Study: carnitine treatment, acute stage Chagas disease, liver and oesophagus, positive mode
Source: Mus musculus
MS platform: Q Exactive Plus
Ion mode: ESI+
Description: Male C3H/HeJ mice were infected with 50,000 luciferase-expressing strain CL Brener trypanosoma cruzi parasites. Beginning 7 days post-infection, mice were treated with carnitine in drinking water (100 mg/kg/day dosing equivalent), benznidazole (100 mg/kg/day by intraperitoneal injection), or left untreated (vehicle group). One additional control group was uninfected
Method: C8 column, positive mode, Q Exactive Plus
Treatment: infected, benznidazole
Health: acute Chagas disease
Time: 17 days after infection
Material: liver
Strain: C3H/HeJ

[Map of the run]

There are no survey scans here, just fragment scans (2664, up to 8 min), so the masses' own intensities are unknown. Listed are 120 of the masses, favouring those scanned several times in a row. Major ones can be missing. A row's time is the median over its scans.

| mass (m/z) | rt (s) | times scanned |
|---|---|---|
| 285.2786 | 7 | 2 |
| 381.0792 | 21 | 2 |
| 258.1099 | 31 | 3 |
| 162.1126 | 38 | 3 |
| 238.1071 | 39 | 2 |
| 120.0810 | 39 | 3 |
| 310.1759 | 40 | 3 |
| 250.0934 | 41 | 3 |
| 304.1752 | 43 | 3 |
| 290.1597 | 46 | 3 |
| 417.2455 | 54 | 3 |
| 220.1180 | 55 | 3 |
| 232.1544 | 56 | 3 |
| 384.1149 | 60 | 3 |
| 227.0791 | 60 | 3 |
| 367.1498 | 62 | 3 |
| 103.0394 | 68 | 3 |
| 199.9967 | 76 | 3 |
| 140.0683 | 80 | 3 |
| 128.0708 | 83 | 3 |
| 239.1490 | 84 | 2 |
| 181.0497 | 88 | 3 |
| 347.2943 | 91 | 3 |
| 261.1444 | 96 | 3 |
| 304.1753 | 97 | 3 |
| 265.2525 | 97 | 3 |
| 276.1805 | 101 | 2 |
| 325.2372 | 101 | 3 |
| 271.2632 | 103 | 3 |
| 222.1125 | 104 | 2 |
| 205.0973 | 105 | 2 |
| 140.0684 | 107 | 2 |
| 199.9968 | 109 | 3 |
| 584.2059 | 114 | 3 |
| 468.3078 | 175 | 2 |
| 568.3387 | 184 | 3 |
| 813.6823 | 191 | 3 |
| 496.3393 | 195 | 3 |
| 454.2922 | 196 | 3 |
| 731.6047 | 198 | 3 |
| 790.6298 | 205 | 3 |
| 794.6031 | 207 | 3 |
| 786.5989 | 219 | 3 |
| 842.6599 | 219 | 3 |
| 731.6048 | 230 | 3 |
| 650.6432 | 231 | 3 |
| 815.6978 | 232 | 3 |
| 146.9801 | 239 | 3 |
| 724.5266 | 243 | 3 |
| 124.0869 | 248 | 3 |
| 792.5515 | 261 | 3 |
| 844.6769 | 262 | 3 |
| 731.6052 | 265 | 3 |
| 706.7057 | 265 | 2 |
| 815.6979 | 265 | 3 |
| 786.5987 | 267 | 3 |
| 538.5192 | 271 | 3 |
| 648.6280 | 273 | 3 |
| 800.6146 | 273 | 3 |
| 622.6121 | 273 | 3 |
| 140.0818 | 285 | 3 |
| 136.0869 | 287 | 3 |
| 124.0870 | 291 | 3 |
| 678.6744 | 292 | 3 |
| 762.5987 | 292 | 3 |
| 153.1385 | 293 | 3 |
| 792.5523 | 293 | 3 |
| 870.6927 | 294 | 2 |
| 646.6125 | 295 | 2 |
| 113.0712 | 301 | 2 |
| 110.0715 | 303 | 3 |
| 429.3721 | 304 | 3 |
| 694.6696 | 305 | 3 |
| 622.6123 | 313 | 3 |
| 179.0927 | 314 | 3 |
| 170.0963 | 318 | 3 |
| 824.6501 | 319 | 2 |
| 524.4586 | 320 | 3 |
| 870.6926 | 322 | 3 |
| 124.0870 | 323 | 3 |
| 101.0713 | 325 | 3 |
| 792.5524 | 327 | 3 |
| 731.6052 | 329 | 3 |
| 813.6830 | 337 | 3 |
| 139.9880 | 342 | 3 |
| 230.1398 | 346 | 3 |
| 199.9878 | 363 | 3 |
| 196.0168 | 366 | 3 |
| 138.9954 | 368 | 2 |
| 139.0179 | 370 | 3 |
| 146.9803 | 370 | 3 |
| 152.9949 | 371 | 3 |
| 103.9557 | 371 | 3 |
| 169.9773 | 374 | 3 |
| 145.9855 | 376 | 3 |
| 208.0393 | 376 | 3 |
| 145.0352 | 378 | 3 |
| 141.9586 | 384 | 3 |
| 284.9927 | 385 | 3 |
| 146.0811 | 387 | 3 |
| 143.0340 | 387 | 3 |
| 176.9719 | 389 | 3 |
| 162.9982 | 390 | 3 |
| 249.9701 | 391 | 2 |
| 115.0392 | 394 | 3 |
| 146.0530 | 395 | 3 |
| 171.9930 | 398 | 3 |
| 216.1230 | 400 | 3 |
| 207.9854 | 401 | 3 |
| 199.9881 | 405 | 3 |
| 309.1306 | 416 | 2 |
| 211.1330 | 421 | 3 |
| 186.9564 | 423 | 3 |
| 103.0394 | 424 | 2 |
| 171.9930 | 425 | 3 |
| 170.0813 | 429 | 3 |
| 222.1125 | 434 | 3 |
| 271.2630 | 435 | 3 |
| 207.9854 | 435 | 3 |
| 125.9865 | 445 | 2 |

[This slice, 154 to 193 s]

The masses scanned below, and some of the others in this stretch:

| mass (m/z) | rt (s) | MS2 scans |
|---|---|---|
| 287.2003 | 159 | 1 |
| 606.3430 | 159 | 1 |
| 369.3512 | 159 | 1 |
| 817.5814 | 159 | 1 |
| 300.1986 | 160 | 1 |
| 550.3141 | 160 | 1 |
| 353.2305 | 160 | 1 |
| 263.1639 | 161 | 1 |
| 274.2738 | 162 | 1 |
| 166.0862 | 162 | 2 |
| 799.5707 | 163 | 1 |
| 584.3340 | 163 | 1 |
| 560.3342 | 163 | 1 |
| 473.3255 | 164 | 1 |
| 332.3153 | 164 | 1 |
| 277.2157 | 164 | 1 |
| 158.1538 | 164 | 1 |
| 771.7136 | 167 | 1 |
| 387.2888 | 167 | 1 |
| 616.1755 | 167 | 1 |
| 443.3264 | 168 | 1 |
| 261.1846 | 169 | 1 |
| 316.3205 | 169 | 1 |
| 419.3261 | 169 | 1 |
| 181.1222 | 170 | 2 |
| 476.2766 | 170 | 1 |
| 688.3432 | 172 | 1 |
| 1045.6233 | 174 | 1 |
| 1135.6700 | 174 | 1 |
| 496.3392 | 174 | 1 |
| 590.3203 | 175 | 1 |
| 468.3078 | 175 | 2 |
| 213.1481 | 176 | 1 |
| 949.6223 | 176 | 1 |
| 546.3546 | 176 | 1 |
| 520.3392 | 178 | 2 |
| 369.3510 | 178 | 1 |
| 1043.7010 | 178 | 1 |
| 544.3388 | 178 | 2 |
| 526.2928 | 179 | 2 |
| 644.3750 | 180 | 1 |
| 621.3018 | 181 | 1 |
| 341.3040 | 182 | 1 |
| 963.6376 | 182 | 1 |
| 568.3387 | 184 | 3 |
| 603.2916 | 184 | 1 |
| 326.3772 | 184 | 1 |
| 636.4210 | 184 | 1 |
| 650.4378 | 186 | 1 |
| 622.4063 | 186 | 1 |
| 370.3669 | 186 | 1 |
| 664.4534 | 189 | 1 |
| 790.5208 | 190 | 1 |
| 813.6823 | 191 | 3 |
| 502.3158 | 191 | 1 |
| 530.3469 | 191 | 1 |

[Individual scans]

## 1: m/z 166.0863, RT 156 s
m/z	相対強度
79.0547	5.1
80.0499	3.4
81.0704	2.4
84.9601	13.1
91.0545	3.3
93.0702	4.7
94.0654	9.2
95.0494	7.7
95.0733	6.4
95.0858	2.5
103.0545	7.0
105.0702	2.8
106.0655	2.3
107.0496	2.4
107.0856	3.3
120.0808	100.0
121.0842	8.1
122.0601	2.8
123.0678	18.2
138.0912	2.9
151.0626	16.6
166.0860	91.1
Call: C9H12NO2+; most likely C9H11NO2 as [M+H]+. No structure assigned. Estimated probability 0.95.
Fragment ions: m/z 166.0860 precursor; m/z 151.0626 C8H9NO2+•; m/z 123.0678 C7H9NO+•; m/z 120.0808 C8H10N+; m/z 103.0545 C8H7+; m/z 95.0494 C6H7O+; m/z 94.0654 C6H8N+; m/z 93.0702 C7H9+; m/z 79.0547 C6H7+

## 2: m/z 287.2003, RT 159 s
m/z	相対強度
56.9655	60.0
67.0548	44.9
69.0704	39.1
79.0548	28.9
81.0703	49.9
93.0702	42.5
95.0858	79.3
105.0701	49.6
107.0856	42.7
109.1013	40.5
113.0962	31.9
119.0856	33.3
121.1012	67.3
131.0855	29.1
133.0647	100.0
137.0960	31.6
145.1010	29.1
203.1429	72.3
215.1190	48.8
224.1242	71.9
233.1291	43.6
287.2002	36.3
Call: The ion is C19H27O2+. Estimated probability 0.99.
Fragment ions: m/z 287.2002 precursor; m/z 203.1429 C14H19O+; m/z 145.1010 C11H13+; m/z 137.0960 C9H13O+; m/z 133.0647 C9H9O+; m/z 131.0855 C10H11+; m/z 121.1012 C9H13+; m/z 119.0856 C9H11+; m/z 113.0962 C7H13O+; m/z 109.1013 C8H13+; m/z 107.0856 C8H11+; m/z 105.0701 C8H9+; m/z 95.0858 C7H11+; m/z 93.0702 C7H9+; m/z 81.0703 C6H9+; m/z 79.0548 C6H7+; m/z 69.0704 C5H9+; m/z 67.0548 C5H7+

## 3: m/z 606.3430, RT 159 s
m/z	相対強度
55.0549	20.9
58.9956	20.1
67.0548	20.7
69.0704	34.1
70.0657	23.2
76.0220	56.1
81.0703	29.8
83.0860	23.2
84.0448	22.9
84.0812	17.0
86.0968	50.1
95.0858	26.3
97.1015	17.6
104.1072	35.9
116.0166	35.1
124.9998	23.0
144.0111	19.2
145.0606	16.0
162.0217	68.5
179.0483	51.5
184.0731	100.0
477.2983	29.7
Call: Fragments with one fitting formula: 145.0606 C5H9N2O3+, 104.1072 C5H14NO+, 97.1015 C7H13+, 95.0858 C7H11+, 86.0968 C5H12N+, 84.0812 C5H10N+, 84.0448 C4H6NO+, 83.0860 C6H11+, 81.0703 C6H9+, 70.0657 C4H8N+, 69.0704 C5H9+, 67.0548 C5H7+, 55.0549 C4H7+. Possible markers: 104.1072 (choline), 84.0812 (lysine or pipecolate immonium), 84.0448 (glutamate or glutamine fragment). Formula: undetermined. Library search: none.

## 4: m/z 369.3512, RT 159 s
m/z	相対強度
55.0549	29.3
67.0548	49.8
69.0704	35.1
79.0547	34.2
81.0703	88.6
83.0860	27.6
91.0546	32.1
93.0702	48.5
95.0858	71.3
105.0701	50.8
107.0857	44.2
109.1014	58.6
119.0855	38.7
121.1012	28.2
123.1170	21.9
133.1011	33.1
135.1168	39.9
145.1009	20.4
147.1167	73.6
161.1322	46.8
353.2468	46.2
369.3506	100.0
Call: The ion is C27H45+. Estimated probability 1.00.
Fragment ions: m/z 369.3506 precursor; m/z 161.1322 C12H17+; m/z 147.1167 C11H15+; m/z 145.1009 C11H13+; m/z 135.1168 C10H15+; m/z 133.1011 C10H13+; m/z 123.1170 C9H15+; m/z 121.1012 C9H13+; m/z 119.0855 C9H11+; m/z 109.1014 C8H13+; m/z 107.0857 C8H11+; m/z 105.0701 C8H9+; m/z 95.0858 C7H11+; m/z 93.0702 C7H9+; m/z 91.0546 C7H7+; m/z 83.0860 C6H11+; m/z 81.0703 C6H9+; m/z 79.0547 C6H7+; m/z 69.0704 C5H9+; m/z 67.0548 C5H7+; m/z 55.0549 C4H7+

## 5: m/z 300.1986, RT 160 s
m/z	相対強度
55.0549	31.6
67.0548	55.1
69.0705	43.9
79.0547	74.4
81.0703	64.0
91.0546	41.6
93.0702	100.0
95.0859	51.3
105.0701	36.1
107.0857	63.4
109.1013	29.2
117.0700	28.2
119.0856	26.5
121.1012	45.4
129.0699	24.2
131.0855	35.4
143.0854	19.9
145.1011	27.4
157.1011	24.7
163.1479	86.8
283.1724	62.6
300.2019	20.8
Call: The ion is C16H30NO2S+. Estimated probability 0.95.
Fragment ions: m/z 300.2019 precursor; m/z 283.1724 C16H27O2S+; m/z 163.1479 C12H19+; m/z 157.1011 C12H13+; m/z 145.1011 C11H13+; m/z 143.0854 C11H11+; m/z 131.0855 C10H11+; m/z 129.0699 C10H9+; m/z 121.1012 C9H13+; m/z 119.0856 C9H11+; m/z 117.0700 C9H9+; m/z 109.1013 C8H13+; m/z 107.0857 C8H11+; m/z 105.0701 C8H9+; m/z 95.0859 C7H11+; m/z 93.0702 C7H9+; m/z 91.0546 C7H7+; m/z 81.0703 C6H9+; m/z 79.0547 C6H7+; m/z 69.0705 C5H9+; m/z 67.0548 C5H7+; m/z 55.0549 C4H7+

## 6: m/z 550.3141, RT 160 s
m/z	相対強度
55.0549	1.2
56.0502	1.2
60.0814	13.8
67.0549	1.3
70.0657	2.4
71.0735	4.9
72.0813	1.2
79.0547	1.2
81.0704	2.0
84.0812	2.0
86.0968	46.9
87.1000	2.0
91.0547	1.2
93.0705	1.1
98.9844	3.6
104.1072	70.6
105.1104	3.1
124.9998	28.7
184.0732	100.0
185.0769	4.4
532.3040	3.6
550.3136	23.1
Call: The ion is C26H49NO9P+. Estimated probability 0.93. Class: Glycerophospholipids.
Fragment ions: m/z 550.3136 precursor; m/z 184.0732 C5H15NO4P+; m/z 124.9998 C2H6O4P+; m/z 104.1072 C5H14NO+; m/z 86.0968 C5H12N+; m/z 60.0814 C3H10N+

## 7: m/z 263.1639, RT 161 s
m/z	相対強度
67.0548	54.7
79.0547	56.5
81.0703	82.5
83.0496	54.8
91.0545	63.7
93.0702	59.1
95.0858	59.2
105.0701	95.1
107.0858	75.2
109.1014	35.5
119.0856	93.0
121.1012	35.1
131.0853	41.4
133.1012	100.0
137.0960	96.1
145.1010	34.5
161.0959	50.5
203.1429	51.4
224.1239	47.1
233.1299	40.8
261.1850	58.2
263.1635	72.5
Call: The ion is C16H23O3+. Estimated probability 1.00.
Fragment ions: m/z 263.1635 precursor; m/z 203.1429 C14H19O+; m/z 161.0959 C11H13O+; m/z 145.1010 C11H13+; m/z 137.0960 C9H13O+; m/z 133.1012 C10H13+; m/z 131.0853 C10H11+; m/z 121.1012 C9H13+; m/z 119.0856 C9H11+; m/z 109.1014 C8H13+; m/z 107.0858 C8H11+; m/z 105.0701 C8H9+; m/z 95.0858 C7H11+; m/z 93.0702 C7H9+; m/z 91.0545 C7H7+; m/z 83.0496 C5H7O+; m/z 81.0703 C6H9+; m/z 79.0547 C6H7+; m/z 67.0548 C5H7+

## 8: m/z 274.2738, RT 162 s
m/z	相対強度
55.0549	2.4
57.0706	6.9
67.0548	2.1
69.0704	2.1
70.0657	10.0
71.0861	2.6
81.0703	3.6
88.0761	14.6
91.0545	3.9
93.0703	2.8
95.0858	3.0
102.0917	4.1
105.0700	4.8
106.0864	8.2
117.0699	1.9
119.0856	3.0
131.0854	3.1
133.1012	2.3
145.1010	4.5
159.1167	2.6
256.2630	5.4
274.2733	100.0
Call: The ion is C16H36NO2+. Estimated probability 1.00.
Fragment ions: m/z 274.2733 precursor; m/z 256.2630 C16H34NO+; m/z 95.0858 C7H11+; m/z 93.0703 C7H9+; m/z 81.0703 C6H9+; m/z 71.0861 C5H11+; m/z 69.0704 C5H9+; m/z 67.0548 C5H7+; m/z 57.0706 C4H9+; m/z 55.0549 C4H7+

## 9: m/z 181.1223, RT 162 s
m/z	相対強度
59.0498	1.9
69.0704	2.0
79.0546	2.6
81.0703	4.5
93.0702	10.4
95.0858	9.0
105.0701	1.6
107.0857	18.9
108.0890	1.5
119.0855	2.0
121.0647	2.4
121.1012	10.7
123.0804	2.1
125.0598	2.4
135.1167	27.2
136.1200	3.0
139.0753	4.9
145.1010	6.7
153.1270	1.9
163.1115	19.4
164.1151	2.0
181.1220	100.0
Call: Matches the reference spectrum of Dihydroactinidiolide. Formula C11H16O2, ion [M+H]+, structure CC1(C)CCCC2(C)OC(=O)C=C12.
Fragment ions: m/z 181.1220 precursor; m/z 163.1115 C11H15O+; m/z 153.1270 C10H17O+; m/z 145.1010 C11H13+; m/z 139.0753 C8H11O2+; m/z 135.1167 C10H15+; m/z 125.0598 C7H9O2+; m/z 123.0804 C8H11O+; m/z 121.1012 C9H13+; m/z 121.0647 C8H9O+; m/z 119.0855 C9H11+; m/z 107.0857 C8H11+; m/z 105.0701 C8H9+; m/z 95.0858 C7H11+; m/z 93.0702 C7H9+; m/z 81.0703 C6H9+; m/z 79.0546 C6H7+; m/z 69.0704 C5H9+; m/z 59.0498 C3H7O+

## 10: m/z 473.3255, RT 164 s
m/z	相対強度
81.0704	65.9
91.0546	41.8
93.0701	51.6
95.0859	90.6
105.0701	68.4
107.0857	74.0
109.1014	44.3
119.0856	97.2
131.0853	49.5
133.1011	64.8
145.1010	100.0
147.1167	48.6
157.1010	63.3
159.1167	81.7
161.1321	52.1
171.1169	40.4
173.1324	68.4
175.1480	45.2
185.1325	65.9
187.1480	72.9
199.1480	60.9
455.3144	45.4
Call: The ion is C29H45O5+. Estimated probability 1.00.
Fragment ions: m/z 455.3144 C29H43O4+; m/z 199.1480 C15H19+; m/z 187.1480 C14H19+; m/z 185.1325 C14H17+; m/z 175.1480 C13H19+; m/z 173.1324 C13H17+; m/z 171.1169 C13H15+; m/z 161.1321 C12H17+; m/z 159.1167 C12H15+; m/z 157.1010 C12H13+; m/z 147.1167 C11H15+; m/z 145.1010 C11H13+; m/z 133.1011 C10H13+; m/z 131.0853 C10H11+; m/z 119.0856 C9H11+; m/z 109.1014 C8H13+; m/z 107.0857 C8H11+; m/z 105.0701 C8H9+; m/z 95.0859 C7H11+; m/z 93.0701 C7H9+; m/z 91.0546 C7H7+; m/z 81.0704 C6H9+

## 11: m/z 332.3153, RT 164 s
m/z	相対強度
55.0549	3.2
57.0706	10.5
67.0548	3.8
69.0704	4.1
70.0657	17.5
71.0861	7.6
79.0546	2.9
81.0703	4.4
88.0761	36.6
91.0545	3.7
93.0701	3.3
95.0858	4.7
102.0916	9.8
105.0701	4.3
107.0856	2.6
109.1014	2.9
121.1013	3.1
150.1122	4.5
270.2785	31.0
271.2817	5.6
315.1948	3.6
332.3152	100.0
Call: Tentative composition C19H42NO3+. Estimated probability 0.75.
Fragment ions: m/z 332.3152 precursor; m/z 270.2785 C17H36NO+; m/z 150.1122 C6H16NO3+; m/z 121.1013 C9H13+; m/z 109.1014 C8H13+; m/z 107.0856 C8H11+; m/z 105.0701 C8H9+; m/z 95.0858 C7H11+; m/z 93.0701 C7H9+; m/z 91.0545 C7H7+; m/z 81.0703 C6H9+; m/z 79.0546 C6H7+; m/z 71.0861 C5H11+; m/z 69.0704 C5H9+; m/z 67.0548 C5H7+; m/z 57.0706 C4H9+; m/z 55.0549 C4H7+

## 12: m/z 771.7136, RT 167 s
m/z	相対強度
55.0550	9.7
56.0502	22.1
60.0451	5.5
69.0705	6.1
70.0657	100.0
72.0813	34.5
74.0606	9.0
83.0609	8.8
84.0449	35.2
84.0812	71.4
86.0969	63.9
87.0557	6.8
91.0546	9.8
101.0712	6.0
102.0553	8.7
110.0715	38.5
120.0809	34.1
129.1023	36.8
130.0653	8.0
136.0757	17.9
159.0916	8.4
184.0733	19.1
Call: Fragments with one fitting formula: 159.0916 C10H11N2+, 130.0653 C9H8N+, 120.0809 C8H10N+, 110.0715 C5H8N3+, 102.0553 C4H8NO2+, 101.0712 C4H9N2O+, 91.0546 C7H7+, 87.0557 C3H7N2O+, 86.0969 C5H12N+, 84.0812 C5H10N+, 84.0449 C4H6NO+, 83.0609 C4H7N2+, 74.0606 C3H8NO+, 72.0813 C4H10N+, 70.0657 C4H8N+, 69.0705 C5H9+, 60.0451 C2H6NO+, 56.0502 C3H6N+, 55.0550 C4H7+. Possible markers: 120.0809 (phenylalanine immonium), 110.0715 (histidine immonium), 84.0812 (lysine or pipecolate immonium). Formula: undetermined. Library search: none.

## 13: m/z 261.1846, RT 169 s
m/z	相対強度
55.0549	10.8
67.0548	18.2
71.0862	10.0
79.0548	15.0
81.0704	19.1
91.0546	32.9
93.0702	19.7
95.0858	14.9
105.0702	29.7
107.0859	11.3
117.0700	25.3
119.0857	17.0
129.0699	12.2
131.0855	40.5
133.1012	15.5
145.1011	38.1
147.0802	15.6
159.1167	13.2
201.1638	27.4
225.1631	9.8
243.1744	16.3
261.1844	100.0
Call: Tentatively the lipid FA 17:4;O (C17H26O3, [M+H-H2O]+). Estimated probability 0.52.
Fragment ions: m/z 261.1844 precursor; m/z 243.1744 C17H23O+; m/z 225.1631 C17H21+; m/z 201.1638 C15H21+; m/z 159.1167 C12H15+; m/z 147.0802 C10H11O+; m/z 145.1011 C11H13+; m/z 133.1012 C10H13+; m/z 131.0855 C10H11+; m/z 129.0699 C10H9+; m/z 119.0857 C9H11+; m/z 117.0700 C9H9+; m/z 107.0859 C8H11+; m/z 105.0702 C8H9+; m/z 95.0858 C7H11+; m/z 93.0702 C7H9+; m/z 91.0546 C7H7+; m/z 81.0704 C6H9+; m/z 79.0548 C6H7+; m/z 71.0862 C5H11+; m/z 67.0548 C5H7+; m/z 55.0549 C4H7+

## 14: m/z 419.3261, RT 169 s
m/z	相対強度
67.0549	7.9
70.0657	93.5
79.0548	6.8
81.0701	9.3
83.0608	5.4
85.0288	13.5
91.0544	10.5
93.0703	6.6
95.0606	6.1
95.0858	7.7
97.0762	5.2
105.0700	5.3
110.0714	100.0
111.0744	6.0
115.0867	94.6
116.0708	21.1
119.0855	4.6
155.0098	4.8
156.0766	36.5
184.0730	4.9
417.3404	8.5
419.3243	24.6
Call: C25H43N2O3+; most likely C25H42N2O3 as [M+H]+. No structure assigned. Estimated probability 0.78.
Fragment ions: m/z 419.3243 precursor; m/z 119.0855 C9H11+; m/z 116.0708 C5H10NO2+; m/z 115.0867 C5H11N2O+; m/z 105.0700 C8H9+; m/z 97.0762 C5H9N2+; m/z 95.0858 C7H11+; m/z 95.0606 C5H7N2+; m/z 93.0703 C7H9+; m/z 91.0544 C7H7+; m/z 85.0288 C4H5O2+; m/z 83.0608 C4H7N2+; m/z 81.0701 C6H9+; m/z 79.0548 C6H7+; m/z 70.0657 C4H8N+; m/z 67.0549 C5H7+

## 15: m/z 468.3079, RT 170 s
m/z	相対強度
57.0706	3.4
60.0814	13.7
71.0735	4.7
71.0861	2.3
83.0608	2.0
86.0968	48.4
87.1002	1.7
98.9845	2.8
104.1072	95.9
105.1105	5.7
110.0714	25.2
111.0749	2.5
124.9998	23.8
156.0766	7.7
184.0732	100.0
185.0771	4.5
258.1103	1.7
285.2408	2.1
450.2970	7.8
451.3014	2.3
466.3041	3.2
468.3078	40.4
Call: LPC 14:0, C22H46NO7P, [M+H]+; lysophosphatidylcholine by its class-specific fragments.
Fragment ions: m/z 450.2970 C22H45NO6P+; m/z 184.0732 C5H15NO4P+; m/z 124.9998 C2H6O4P+; m/z 104.1072 C5H14NO+; m/z 86.0968 C5H12N+; m/z 60.0814 C3H10N+

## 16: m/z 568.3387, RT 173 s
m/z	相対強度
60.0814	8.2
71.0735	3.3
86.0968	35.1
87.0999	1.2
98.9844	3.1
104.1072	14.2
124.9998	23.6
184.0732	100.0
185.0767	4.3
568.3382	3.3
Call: Level 3: LPC 22:6 | C30H50NO7P | [M+H]+.
Fragment ions: m/z 568.3382 precursor; m/z 184.0732 C5H15NO4P+; m/z 124.9998 C2H6O4P+; m/z 104.1072 C5H14NO+; m/z 86.0968 C5H12N+; m/z 60.0814 C3H10N+

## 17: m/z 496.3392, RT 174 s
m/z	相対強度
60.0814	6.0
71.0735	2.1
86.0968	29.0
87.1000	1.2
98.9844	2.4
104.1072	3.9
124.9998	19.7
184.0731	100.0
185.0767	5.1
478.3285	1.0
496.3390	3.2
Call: lysophosphatidylcholine; LPC 16:0; C24H50NO7P; [M+H]+.
Fragment ions: m/z 496.3390 precursor; m/z 184.0731 C5H15NO4P+; m/z 124.9998 C2H6O4P+; m/z 86.0968 C5H12N+; m/z 60.0814 C3H10N+

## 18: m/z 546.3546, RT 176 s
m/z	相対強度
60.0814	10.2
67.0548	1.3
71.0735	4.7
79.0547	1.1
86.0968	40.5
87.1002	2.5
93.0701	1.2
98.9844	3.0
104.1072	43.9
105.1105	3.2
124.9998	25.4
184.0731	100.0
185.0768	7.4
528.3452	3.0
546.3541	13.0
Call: LPC 20:3, C28H52NO7P, [M+H]+; lysophosphatidylcholine by its class-specific fragments.
Fragment ions: m/z 546.3541 precursor; m/z 184.0731 C5H15NO4P+; m/z 124.9998 C2H6O4P+; m/z 104.1072 C5H14NO+; m/z 86.0968 C5H12N+; m/z 60.0814 C3H10N+

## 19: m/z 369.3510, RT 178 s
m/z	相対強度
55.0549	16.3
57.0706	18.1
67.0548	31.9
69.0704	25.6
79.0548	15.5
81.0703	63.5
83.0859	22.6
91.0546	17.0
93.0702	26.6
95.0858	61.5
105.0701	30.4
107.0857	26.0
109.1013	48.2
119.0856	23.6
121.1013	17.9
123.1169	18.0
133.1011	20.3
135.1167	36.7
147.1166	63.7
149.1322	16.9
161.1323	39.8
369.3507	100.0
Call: The ion is best explained as C27H45+.
Fragment ions: m/z 369.3507 precursor; m/z 161.1323 C12H17+; m/z 149.1322 C11H17+; m/z 147.1166 C11H15+; m/z 135.1167 C10H15+; m/z 133.1011 C10H13+; m/z 123.1169 C9H15+; m/z 121.1013 C9H13+; m/z 119.0856 C9H11+; m/z 109.1013 C8H13+; m/z 107.0857 C8H11+; m/z 105.0701 C8H9+; m/z 95.0858 C7H11+; m/z 93.0702 C7H9+; m/z 91.0546 C7H7+; m/z 83.0859 C6H11+; m/z 81.0703 C6H9+; m/z 79.0548 C6H7+; m/z 69.0704 C5H9+; m/z 67.0548 C5H7+; m/z 57.0706 C4H9+; m/z 55.0549 C4H7+

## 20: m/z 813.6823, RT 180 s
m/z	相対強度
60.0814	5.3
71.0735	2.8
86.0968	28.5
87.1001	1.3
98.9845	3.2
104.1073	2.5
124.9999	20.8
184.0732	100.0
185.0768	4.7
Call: SM 42:2;O2, C47H93N2O6P, [M+H]+; sphingomyelin by its class-specific fragments. Only the total of carbons and double bonds is known.
Fragment ions: m/z 184.0732 C5H15NO4P+; m/z 124.9999 C2H6O4P+; m/z 86.0968 C5H12N+; m/z 60.0814 C3H10N+

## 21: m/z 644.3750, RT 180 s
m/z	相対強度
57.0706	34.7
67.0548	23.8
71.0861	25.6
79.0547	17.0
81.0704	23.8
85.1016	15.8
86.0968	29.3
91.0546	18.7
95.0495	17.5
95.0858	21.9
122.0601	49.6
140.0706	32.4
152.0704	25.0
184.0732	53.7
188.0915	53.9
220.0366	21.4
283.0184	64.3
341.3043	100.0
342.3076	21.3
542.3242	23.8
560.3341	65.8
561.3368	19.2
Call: C29H59NO12P+; most likely C29H58NO12P as [M+H]+. No structure assigned. Estimated probability 0.81. Class: Glycerophospholipids.
Candidates for C29H58NO12P [M+H]+, with the chance of each: CCCCCCCCCCCCCCCCCC(=O)OCC(O)COP(=O)(O)OCCNCC1(O)OCC(O)C(O)C1O (0.30); CCCCCCCCCCCCCCCCCC(=O)OC(CO)COP(=O)(O)OCCNCC1(O)OCC(O)C(O)C1O (0.19); none of these (0.51)
Fragment ions: m/z 560.3341 C28H51NO8P+; m/z 542.3242 C28H49NO7P+; m/z 341.3043 C21H41O3+; m/z 220.0366 C7H11NO5P+; m/z 188.0915 C8H14NO4+; m/z 184.0732 C5H15NO4P+; m/z 152.0704 C8H10NO2+; m/z 140.0706 C7H10NO2+; m/z 122.0601 C7H8NO+; m/z 95.0858 C7H11+; m/z 95.0495 C6H7O+; m/z 91.0546 C7H7+; m/z 86.0968 C5H12N+; m/z 85.1016 C6H13+; m/z 81.0704 C6H9+; m/z 79.0547 C6H7+; m/z 71.0861 C5H11+; m/z 67.0548 C5H7+; m/z 57.0706 C4H9+

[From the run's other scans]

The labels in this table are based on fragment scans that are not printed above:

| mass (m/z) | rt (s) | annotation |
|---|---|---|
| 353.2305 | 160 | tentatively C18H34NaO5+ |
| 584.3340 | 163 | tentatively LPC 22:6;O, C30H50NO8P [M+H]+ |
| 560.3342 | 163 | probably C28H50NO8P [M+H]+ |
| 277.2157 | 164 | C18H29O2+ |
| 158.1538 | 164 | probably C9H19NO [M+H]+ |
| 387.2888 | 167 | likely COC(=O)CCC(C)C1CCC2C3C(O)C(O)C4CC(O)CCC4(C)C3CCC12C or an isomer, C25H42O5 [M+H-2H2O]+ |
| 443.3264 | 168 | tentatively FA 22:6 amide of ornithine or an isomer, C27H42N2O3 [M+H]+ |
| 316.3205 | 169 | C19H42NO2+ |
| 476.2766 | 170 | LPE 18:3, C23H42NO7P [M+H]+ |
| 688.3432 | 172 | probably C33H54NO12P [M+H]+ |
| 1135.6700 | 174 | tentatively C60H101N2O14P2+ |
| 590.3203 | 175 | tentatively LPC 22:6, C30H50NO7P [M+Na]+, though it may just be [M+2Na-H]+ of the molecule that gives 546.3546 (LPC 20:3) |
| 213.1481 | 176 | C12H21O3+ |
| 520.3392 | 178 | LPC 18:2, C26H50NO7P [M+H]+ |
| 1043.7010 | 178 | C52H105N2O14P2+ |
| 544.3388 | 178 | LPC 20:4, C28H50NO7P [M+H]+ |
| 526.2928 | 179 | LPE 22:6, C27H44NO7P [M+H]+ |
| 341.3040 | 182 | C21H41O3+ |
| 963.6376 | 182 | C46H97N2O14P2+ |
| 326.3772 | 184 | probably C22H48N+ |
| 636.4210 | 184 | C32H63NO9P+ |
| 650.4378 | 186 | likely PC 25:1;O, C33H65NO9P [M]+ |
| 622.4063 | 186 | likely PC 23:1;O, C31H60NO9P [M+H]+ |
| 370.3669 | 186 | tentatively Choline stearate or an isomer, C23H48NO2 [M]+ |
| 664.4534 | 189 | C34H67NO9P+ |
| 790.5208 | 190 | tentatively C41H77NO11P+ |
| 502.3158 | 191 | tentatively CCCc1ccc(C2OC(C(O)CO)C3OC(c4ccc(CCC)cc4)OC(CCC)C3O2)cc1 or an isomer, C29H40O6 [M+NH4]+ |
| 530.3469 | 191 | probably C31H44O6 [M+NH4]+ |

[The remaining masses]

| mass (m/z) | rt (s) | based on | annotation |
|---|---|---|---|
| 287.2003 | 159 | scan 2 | C19H27O2+ |
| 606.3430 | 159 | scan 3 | not assigned |
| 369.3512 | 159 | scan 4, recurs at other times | C27H45+ (perhaps background, or a peak's tail) |
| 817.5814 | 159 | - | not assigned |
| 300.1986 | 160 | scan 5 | C16H30NO2S+ |
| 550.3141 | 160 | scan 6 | C26H49NO9P+ |
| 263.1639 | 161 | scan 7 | C16H23O3+ |
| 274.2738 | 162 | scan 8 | C16H36NO2+ |
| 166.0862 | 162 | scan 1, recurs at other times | probably C9H11NO2 [M+H]+ (perhaps background, or a peak's tail) |
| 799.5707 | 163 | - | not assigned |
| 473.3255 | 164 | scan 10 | C29H45O5+ |
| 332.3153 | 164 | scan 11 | tentatively C19H42NO3+ |
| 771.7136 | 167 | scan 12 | not assigned |
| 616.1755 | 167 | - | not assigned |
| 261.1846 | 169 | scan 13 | tentatively FA 17:4;O, C17H26O3 [M+H-H2O]+ |
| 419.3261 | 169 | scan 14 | probably C25H42N2O3 [M+H]+ |
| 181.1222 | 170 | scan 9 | putatively Dihydroactinidiolide, C11H16O2 [M+H]+ |
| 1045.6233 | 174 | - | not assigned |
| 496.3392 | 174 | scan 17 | LPC 16:0, C24H50NO7P [M+H]+ |
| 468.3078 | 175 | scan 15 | LPC 14:0, C22H46NO7P [M+H]+ |
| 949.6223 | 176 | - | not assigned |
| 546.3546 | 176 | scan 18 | LPC 20:3, C28H52NO7P [M+H]+ |
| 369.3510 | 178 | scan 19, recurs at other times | C27H45+ (perhaps background, or a peak's tail) |
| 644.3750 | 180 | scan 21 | probably C29H58NO12P [M+H]+ |
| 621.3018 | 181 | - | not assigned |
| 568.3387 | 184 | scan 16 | LPC 22:6, C30H50NO7P [M+H]+ |
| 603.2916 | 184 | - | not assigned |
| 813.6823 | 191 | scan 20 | SM 42:2;O2, C47H93N2O6P [M+H]+ |